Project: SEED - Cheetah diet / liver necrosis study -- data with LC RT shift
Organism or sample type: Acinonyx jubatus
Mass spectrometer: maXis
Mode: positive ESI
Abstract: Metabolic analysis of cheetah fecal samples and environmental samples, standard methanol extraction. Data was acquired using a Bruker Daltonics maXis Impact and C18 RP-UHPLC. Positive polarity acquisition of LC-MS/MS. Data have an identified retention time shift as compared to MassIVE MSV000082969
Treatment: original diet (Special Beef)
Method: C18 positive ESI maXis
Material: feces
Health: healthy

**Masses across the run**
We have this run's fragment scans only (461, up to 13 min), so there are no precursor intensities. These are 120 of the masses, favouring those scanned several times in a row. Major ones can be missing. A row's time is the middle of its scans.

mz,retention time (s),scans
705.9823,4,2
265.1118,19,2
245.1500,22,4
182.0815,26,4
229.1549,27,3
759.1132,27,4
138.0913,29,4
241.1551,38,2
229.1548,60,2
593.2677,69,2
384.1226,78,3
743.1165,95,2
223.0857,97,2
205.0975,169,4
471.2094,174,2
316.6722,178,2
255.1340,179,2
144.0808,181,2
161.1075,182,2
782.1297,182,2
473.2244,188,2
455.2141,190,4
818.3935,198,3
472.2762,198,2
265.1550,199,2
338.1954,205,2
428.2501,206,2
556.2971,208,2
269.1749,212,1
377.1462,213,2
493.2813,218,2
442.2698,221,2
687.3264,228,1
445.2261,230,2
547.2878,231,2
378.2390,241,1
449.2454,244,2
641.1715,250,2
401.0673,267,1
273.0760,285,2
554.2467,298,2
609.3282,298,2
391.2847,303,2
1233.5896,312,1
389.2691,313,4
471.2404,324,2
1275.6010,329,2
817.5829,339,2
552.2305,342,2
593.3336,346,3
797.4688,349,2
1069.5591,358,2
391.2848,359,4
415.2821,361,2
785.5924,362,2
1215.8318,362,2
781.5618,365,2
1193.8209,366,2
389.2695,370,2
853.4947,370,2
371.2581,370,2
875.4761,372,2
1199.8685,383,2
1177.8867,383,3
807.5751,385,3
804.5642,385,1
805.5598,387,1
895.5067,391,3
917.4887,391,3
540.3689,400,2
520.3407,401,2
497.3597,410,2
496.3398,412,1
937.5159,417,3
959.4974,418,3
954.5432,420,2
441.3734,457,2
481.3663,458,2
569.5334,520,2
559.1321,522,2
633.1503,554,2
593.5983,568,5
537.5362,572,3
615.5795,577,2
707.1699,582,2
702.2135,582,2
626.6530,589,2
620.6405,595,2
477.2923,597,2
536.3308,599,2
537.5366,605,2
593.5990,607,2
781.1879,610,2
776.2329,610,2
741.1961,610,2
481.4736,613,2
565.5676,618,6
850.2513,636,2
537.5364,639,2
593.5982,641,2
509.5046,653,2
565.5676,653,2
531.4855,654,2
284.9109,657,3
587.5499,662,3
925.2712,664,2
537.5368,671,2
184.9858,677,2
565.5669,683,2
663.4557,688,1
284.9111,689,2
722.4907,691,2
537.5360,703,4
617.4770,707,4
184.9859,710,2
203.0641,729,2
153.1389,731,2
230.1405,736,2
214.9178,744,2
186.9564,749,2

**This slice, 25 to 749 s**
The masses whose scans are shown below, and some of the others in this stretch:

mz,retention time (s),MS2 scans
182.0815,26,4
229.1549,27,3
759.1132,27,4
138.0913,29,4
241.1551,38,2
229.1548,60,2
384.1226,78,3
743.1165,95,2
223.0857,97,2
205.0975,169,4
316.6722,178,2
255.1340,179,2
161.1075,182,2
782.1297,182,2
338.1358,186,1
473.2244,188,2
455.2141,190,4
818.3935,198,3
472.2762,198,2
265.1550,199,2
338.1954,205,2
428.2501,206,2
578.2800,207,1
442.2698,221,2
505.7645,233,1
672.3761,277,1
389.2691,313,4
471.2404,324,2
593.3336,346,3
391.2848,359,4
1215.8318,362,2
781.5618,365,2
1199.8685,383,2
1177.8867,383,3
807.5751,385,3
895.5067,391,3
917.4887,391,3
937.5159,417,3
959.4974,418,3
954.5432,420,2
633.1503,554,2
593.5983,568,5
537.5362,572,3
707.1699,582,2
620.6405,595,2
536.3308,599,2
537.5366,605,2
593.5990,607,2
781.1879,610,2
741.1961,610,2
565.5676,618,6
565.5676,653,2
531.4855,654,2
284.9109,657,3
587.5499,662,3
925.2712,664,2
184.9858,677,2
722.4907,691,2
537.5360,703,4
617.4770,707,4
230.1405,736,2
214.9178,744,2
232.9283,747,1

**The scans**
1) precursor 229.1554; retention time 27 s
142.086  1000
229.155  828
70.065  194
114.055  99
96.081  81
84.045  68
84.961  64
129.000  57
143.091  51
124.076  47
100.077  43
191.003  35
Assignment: Tentatively Tmap, CC(C(=O)N1CCCC1C(=O)[O-])[N+](C)(C)C (C11H21N2O3, [M]+).
Peak formulas, by exact mass:
229.155 = C11H21N2O3+ precursor
142.086 = C7H12NO2+ loss of C4H9NO
124.076 = C7H10NO+
114.055 = C5H8NO2+
96.081 = C6H10N+
84.045 = C4H6NO+
70.065 = C4H8N+
Possible structures for C11H20N2O3 [M]+ (probability):
Tmap, CC(C(=O)N1CCCC1C(=O)[O-])[N+](C)(C)C: 0.62
something else: 0.38

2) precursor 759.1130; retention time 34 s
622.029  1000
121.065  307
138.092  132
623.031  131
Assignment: Low-mass fragments fit 138.092 C8H12NO+, 121.065 C8H9O+.

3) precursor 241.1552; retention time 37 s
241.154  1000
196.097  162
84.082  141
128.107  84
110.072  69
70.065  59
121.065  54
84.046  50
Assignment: Ion formula C12H21N2O3+; adduct and structure open. This scan alone may not settle the call.
Peak formulas, by exact mass:
241.154 = C12H21N2O3+ precursor
196.097 = C10H14NO3+ loss of C2H7N
128.107 = C7H14NO+
121.065 = C8H9O+
70.065 = C4H8N+

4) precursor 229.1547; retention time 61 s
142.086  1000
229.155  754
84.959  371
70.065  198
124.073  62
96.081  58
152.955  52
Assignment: Tentatively Tmap, CC(C(=O)N1CCCC1C(=O)[O-])[N+](C)(C)C (C11H21N2O3, [M]+).
Peak formulas, by exact mass:
229.155 = C11H21N2O3+ precursor
142.086 = C7H12NO2+ loss of C4H9NO
96.081 = C6H10N+
70.065 = C4H8N+
Possible structures for C11H20N2O3 [M]+ (probability):
Tmap, CC(C(=O)N1CCCC1C(=O)[O-])[N+](C)(C)C: 0.61
something else: 0.39

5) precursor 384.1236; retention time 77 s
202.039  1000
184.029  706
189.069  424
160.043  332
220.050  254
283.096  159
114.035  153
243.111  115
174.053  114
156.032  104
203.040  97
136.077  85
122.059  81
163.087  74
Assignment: Tentatively amoxicilloic acid, CC1(C)SC(C(NC(=O)C(N)c2ccc(O)cc2)C(=O)O)NC1C(=O)O or a related isomer (C16H21N3O6S, [M+H]+). This scan alone may not settle the call.
Peak formulas, by exact mass:
202.039 = C4H12NO6S+
189.069 = C7H13N2O2S+
184.029 = C7H8N2O2S+•
163.087 = C9H11N2O+
160.043 = C6H10NO2S+
156.032 = C3H10NO4S+
122.059 = C7H8NO+

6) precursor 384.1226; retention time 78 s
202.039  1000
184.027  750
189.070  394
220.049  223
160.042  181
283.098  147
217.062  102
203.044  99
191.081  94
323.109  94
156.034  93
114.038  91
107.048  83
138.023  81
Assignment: Tentatively amoxicilloic acid, CC1(C)SC(C(NC(=O)C(N)c2ccc(O)cc2)C(=O)O)NC1C(=O)O or a related isomer (C16H21N3O6S, [M+H]+). This scan alone may not settle the call.
Peak formulas, by exact mass:
283.098 = C12H17N3O3S+•
191.081 = C10H11N2O2+
184.027 = C4H10NO5S+
160.042 = C6H10NO2S+
114.038 = C5H8NS+
107.048 = C7H7O+

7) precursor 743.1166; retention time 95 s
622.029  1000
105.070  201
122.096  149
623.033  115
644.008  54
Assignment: Low-mass fragments fit 122.096 C8H12N+, 105.070 C8H9+.

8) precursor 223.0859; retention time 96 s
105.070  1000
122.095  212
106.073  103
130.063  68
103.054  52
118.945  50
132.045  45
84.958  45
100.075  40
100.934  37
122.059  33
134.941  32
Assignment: Tentative composition C14H11N2O+.

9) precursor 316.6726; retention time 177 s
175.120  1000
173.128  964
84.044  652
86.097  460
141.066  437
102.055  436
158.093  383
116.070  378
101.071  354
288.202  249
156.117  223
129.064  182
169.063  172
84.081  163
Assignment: Low-mass fragments fit 102.055 C4H8NO2+, 101.071 C4H9N2O+, 84.081 C5H10N+, 84.044 C4H6NO+.

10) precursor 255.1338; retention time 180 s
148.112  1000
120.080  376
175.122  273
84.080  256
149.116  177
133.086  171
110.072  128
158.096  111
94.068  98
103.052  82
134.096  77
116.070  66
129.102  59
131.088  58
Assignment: Likely formula C12H18N2O4 ([M+H]+, ion C12H19N2O4+).
Peak formulas, by exact mass:
175.122 = C11H15N2+ loss of CH4O4
158.096 = C11H12N+
148.112 = C10H14N+
134.096 = C9H12N+
133.086 = C6H13O3+
129.102 = C6H13N2O+
120.080 = C8H10N+
116.070 = C5H10NO2+
84.080 = C5H10N+

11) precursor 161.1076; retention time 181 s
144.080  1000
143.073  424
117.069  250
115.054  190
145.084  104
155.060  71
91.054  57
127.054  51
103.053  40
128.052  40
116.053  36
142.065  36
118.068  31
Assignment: Likely Tryptamine, NCCc1c[nH]c2ccccc12 (C10H12N2, [M+H]+). Class: Indoles and derivatives.
Peak formulas, by exact mass:
144.080 = C10H10N+ loss of NH3
143.073 = C10H9N+•
117.069 = C9H9+ loss of CH4N2
115.054 = C9H7+ loss of CH6N2
103.053 = C8H7+ loss of C2H6N2
91.054 = C7H7+ loss of C3H6N2
Possible structures for C10H12N2 [M+H]+ (probability):
Tryptamine, NCCc1c[nH]c2ccccc12: 0.83
something else: 0.17

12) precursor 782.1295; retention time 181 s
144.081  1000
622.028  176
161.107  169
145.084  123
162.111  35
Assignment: Low-mass fragments fit 161.107 C10H13N2+, 144.081 C10H10N+.

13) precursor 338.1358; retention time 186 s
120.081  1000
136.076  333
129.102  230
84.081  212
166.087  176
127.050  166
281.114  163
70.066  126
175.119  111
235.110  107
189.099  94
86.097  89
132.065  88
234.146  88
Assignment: Tentative composition C15H20N3O6+. This scan alone may not settle the call.
Peak formulas, by exact mass:
281.114 = C13H17N2O5+ loss of C2H3NO
136.076 = C8H10NO+
132.065 = C5H10NO3+
129.102 = C6H13N2O+
127.050 = C5H7N2O2+
120.081 = C8H10N+
86.097 = C5H12N+
84.081 = C5H10N+
70.066 = C4H8N+
Possible structures for C15H19N3O6 [M+H]+ (probability):
Asp-Gly-Phe, NC(CC(=O)O)C(=O)NCC(=O)NC(Cc1ccccc1)C(=O)O: 0.11
Gly-Asp-Phe, NCC(=O)NC(CC(=O)O)C(=O)NC(Cc1ccccc1)C(=O)O: 0.05
something else: 0.84

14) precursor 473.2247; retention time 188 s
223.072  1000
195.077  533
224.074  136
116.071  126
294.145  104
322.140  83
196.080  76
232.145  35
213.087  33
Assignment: Tentative composition C20H33N4O9+. This ion alone may not settle the call.
Peak formulas, by exact mass:
322.140 = C15H20N3O5+
294.145 = C14H20N3O4+
223.072 = C10H11N2O4+
195.077 = C9H11N2O3+
116.071 = C5H10NO2+

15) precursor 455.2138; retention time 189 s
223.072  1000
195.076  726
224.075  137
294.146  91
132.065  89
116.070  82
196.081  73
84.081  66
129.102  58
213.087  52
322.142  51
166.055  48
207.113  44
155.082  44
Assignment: Tentative composition C20H31N4O8+. This ion alone may not settle the call.
Peak formulas, by exact mass:
223.072 = C10H11N2O4+
213.087 = C9H13N2O4+
207.113 = C11H15N2O2+
195.076 = C9H11N2O3+
155.082 = C7H11N2O2+
132.065 = C5H10NO3+
129.102 = C6H13N2O+
84.081 = C5H10N+

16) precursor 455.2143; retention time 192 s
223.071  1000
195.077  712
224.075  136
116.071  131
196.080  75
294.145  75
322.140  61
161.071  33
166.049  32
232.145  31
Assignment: Tentative composition C20H31N4O8+. This ion alone may not settle the call.
Peak formulas, by exact mass:
322.140 = C15H20N3O5+
294.145 = C14H20N3O4+
223.071 = C10H11N2O4+
195.077 = C9H11N2O3+
116.071 = C5H10NO2+

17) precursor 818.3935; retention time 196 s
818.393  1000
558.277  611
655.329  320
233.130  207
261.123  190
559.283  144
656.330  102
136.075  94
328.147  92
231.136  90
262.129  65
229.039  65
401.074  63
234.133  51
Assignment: Tentative composition C38H56N7O13+.
Peak formulas, by exact mass:
818.393 = C38H56N7O13+ precursor
655.329 = C29H47N6O11+
558.277 = C24H40N5O10+
328.147 = C9H22N5O8+
261.123 = C14H17N2O3+
231.136 = C13H17N3O+•
136.075 = C8H10NO+

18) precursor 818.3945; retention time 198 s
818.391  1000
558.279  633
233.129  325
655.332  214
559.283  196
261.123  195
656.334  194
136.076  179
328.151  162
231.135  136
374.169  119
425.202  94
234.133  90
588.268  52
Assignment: Tentative composition C38H56N7O13+.
Peak formulas, by exact mass:
818.391 = C38H56N7O13+ precursor
261.123 = C14H17N2O3+
233.129 = C13H17N2O2+
136.076 = C8H10NO+

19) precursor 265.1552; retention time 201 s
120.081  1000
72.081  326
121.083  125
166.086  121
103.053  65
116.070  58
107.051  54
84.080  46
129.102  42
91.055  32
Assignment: Likely formula C14H20N2O3 ([M+H]+, ion C14H21N2O3+). Class: Carboxylic acids and derivatives.
Peak formulas, by exact mass:
166.086 = C9H12NO2+ loss of C5H9NO
129.102 = C6H13N2O+
120.081 = C8H10N+
116.070 = C5H10NO2+
103.053 = C8H7+
84.080 = C5H10N+
72.081 = C4H10N+
Possible structures for C14H20N2O3 [M+H]+ (probability):
Valylphenylalanine, CC(C)C(N)C(=O)NC(Cc1ccccc1)C(=O)O: 0.10
something else: 0.90

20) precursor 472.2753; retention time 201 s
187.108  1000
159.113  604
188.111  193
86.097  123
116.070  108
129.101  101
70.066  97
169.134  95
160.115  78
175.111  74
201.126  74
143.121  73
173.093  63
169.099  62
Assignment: Tentative composition C21H38N5O7+.
Peak formulas, by exact mass:
201.126 = C14H17O+
187.108 = C8H15N2O3+
175.111 = C12H15O+
173.093 = C7H13N2O3+
169.134 = C9H17N2O+
159.113 = C7H15N2O2+
116.070 = C5H10NO2+
86.097 = C5H12N+

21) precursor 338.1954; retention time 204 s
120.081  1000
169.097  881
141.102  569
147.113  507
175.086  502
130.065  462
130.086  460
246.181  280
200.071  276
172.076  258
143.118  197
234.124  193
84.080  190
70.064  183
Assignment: Low-mass fragments fit 147.113 C6H15N2O2+, 143.118 C7H15N2O+, 141.102 C7H13N2O+, 130.086 C6H12NO2+, 130.065 C9H8N+, 120.081 C8H10N+, 84.080 C5H10N+.

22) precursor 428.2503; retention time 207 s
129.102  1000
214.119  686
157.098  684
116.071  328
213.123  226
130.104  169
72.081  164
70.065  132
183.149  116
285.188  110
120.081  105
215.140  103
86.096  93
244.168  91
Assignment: Tentatively CC(C)C(NC(=O)CN)C(=O)NCC(=O)NC(C(=O)N1CCCC1C(=O)O)C(C)C or a related isomer (C19H33N5O6, [M+H]+).
Peak formulas, by exact mass:
215.140 = C10H19N2O3+
214.119 = C9H16N3O3+
213.123 = C10H17N2O3+
183.149 = C10H19N2O+
157.098 = C7H13N2O2+
129.102 = C6H13N2O+
120.081 = C8H10N+
116.071 = C5H10NO2+
86.096 = C5H12N+
72.081 = C4H10N+
70.065 = C4H8N+

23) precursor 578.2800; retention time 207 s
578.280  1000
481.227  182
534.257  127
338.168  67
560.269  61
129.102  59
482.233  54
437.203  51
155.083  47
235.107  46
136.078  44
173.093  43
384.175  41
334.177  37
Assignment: Tentative composition C25H41N5NaO9+.
Peak formulas, by exact mass:
578.280 = C25H41N5NaO9+ precursor
560.269 = C25H39N5NaO8+ loss of H2O
481.227 = C20H34N4NaO8+ loss of C5H7NO
384.175 = C15H27N3NaO7+
235.107 = C12H15N2O3+
129.102 = C6H13N2O+

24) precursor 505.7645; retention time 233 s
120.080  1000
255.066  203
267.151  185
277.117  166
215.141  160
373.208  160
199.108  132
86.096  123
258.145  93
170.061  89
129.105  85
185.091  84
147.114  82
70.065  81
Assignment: Low-mass fragments fit 120.080 C8H10N+, 86.096 C5H12N+, 70.065 C4H8N+.

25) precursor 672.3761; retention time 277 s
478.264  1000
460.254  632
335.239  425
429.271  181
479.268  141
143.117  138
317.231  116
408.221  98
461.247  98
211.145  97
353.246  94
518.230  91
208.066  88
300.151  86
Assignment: Low-mass fragments fit 143.117 C7H15N2O+.

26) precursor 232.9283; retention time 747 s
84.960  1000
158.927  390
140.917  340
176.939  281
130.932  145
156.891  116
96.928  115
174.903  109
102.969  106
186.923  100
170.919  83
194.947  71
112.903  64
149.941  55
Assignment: Reads as inorganic or metal-containing ion.

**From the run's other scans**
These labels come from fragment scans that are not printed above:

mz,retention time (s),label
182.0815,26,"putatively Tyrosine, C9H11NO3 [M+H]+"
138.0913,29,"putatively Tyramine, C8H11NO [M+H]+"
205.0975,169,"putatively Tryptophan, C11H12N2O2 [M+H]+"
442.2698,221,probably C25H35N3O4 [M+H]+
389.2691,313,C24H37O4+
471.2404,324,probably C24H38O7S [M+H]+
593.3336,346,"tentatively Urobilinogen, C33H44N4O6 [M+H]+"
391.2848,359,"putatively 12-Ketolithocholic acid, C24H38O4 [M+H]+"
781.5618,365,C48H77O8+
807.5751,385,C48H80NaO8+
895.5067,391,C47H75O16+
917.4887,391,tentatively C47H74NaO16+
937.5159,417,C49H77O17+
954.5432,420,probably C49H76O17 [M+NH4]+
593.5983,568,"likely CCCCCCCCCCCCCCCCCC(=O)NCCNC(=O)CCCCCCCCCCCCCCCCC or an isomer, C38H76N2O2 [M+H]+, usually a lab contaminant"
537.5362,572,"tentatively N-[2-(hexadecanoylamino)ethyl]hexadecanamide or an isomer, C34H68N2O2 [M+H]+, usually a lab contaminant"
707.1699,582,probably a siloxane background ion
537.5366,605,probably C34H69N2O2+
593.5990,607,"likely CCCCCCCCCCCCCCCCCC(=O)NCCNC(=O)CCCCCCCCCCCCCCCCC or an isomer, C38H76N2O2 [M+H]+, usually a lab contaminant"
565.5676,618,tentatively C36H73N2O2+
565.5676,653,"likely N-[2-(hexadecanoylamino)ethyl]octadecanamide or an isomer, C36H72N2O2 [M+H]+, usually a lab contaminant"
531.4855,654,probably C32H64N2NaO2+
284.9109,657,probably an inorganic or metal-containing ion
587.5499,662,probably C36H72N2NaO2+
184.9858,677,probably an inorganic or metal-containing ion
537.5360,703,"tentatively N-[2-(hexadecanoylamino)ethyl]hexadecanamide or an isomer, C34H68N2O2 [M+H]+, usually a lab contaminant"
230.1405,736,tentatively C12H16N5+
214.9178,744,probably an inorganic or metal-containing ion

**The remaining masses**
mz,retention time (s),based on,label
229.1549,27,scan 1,"tentatively Tmap, C11H21N2O3 [M]+"
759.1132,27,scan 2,not assigned
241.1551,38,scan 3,probably C12H21N2O3+
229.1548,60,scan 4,"tentatively Tmap, C11H21N2O3 [M]+"
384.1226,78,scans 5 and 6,"tentatively amoxicilloic acid or an isomer, C16H21N3O6S [M+H]+"
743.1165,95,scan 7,not assigned
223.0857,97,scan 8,tentatively C14H11N2O+
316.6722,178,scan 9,not assigned
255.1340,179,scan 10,probably C12H18N2O4 [M+H]+
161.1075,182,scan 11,"likely Tryptamine, C10H12N2 [M+H]+"
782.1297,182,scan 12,not assigned
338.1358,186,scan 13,tentatively C15H20N3O6+
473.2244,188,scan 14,tentatively C20H33N4O9+
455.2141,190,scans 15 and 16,tentatively C20H31N4O8+
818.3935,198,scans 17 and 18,tentatively C38H56N7O13+
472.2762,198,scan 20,tentatively C21H38N5O7+
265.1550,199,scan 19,probably C14H20N2O3 [M+H]+
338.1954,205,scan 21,not assigned
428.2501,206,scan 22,"tentatively CC(C)C(NC(=O)CN)C(=O)NCC(=O)NC(C(=O)N1CCCC1C(=O)O)C(C)C or an isomer, C19H33N5O6 [M+H]+"
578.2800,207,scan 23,tentatively C25H41N5NaO9+
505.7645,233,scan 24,not assigned
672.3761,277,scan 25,not assigned
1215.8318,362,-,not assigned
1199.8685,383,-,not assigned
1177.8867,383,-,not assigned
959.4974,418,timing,probably [M+Na]+ of the molecule that gives 954.5432 (C49H76O17)
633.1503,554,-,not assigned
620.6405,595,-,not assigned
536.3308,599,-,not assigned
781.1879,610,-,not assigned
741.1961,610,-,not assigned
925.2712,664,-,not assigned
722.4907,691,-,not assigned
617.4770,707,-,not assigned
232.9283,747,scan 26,probably an inorganic or metal-containing ion

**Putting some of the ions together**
- At 420 s, 2 masses probably come from one molecule, C49H76O17: 954.5432 [M+NH4]+ and 959.4974 [M+Na]+.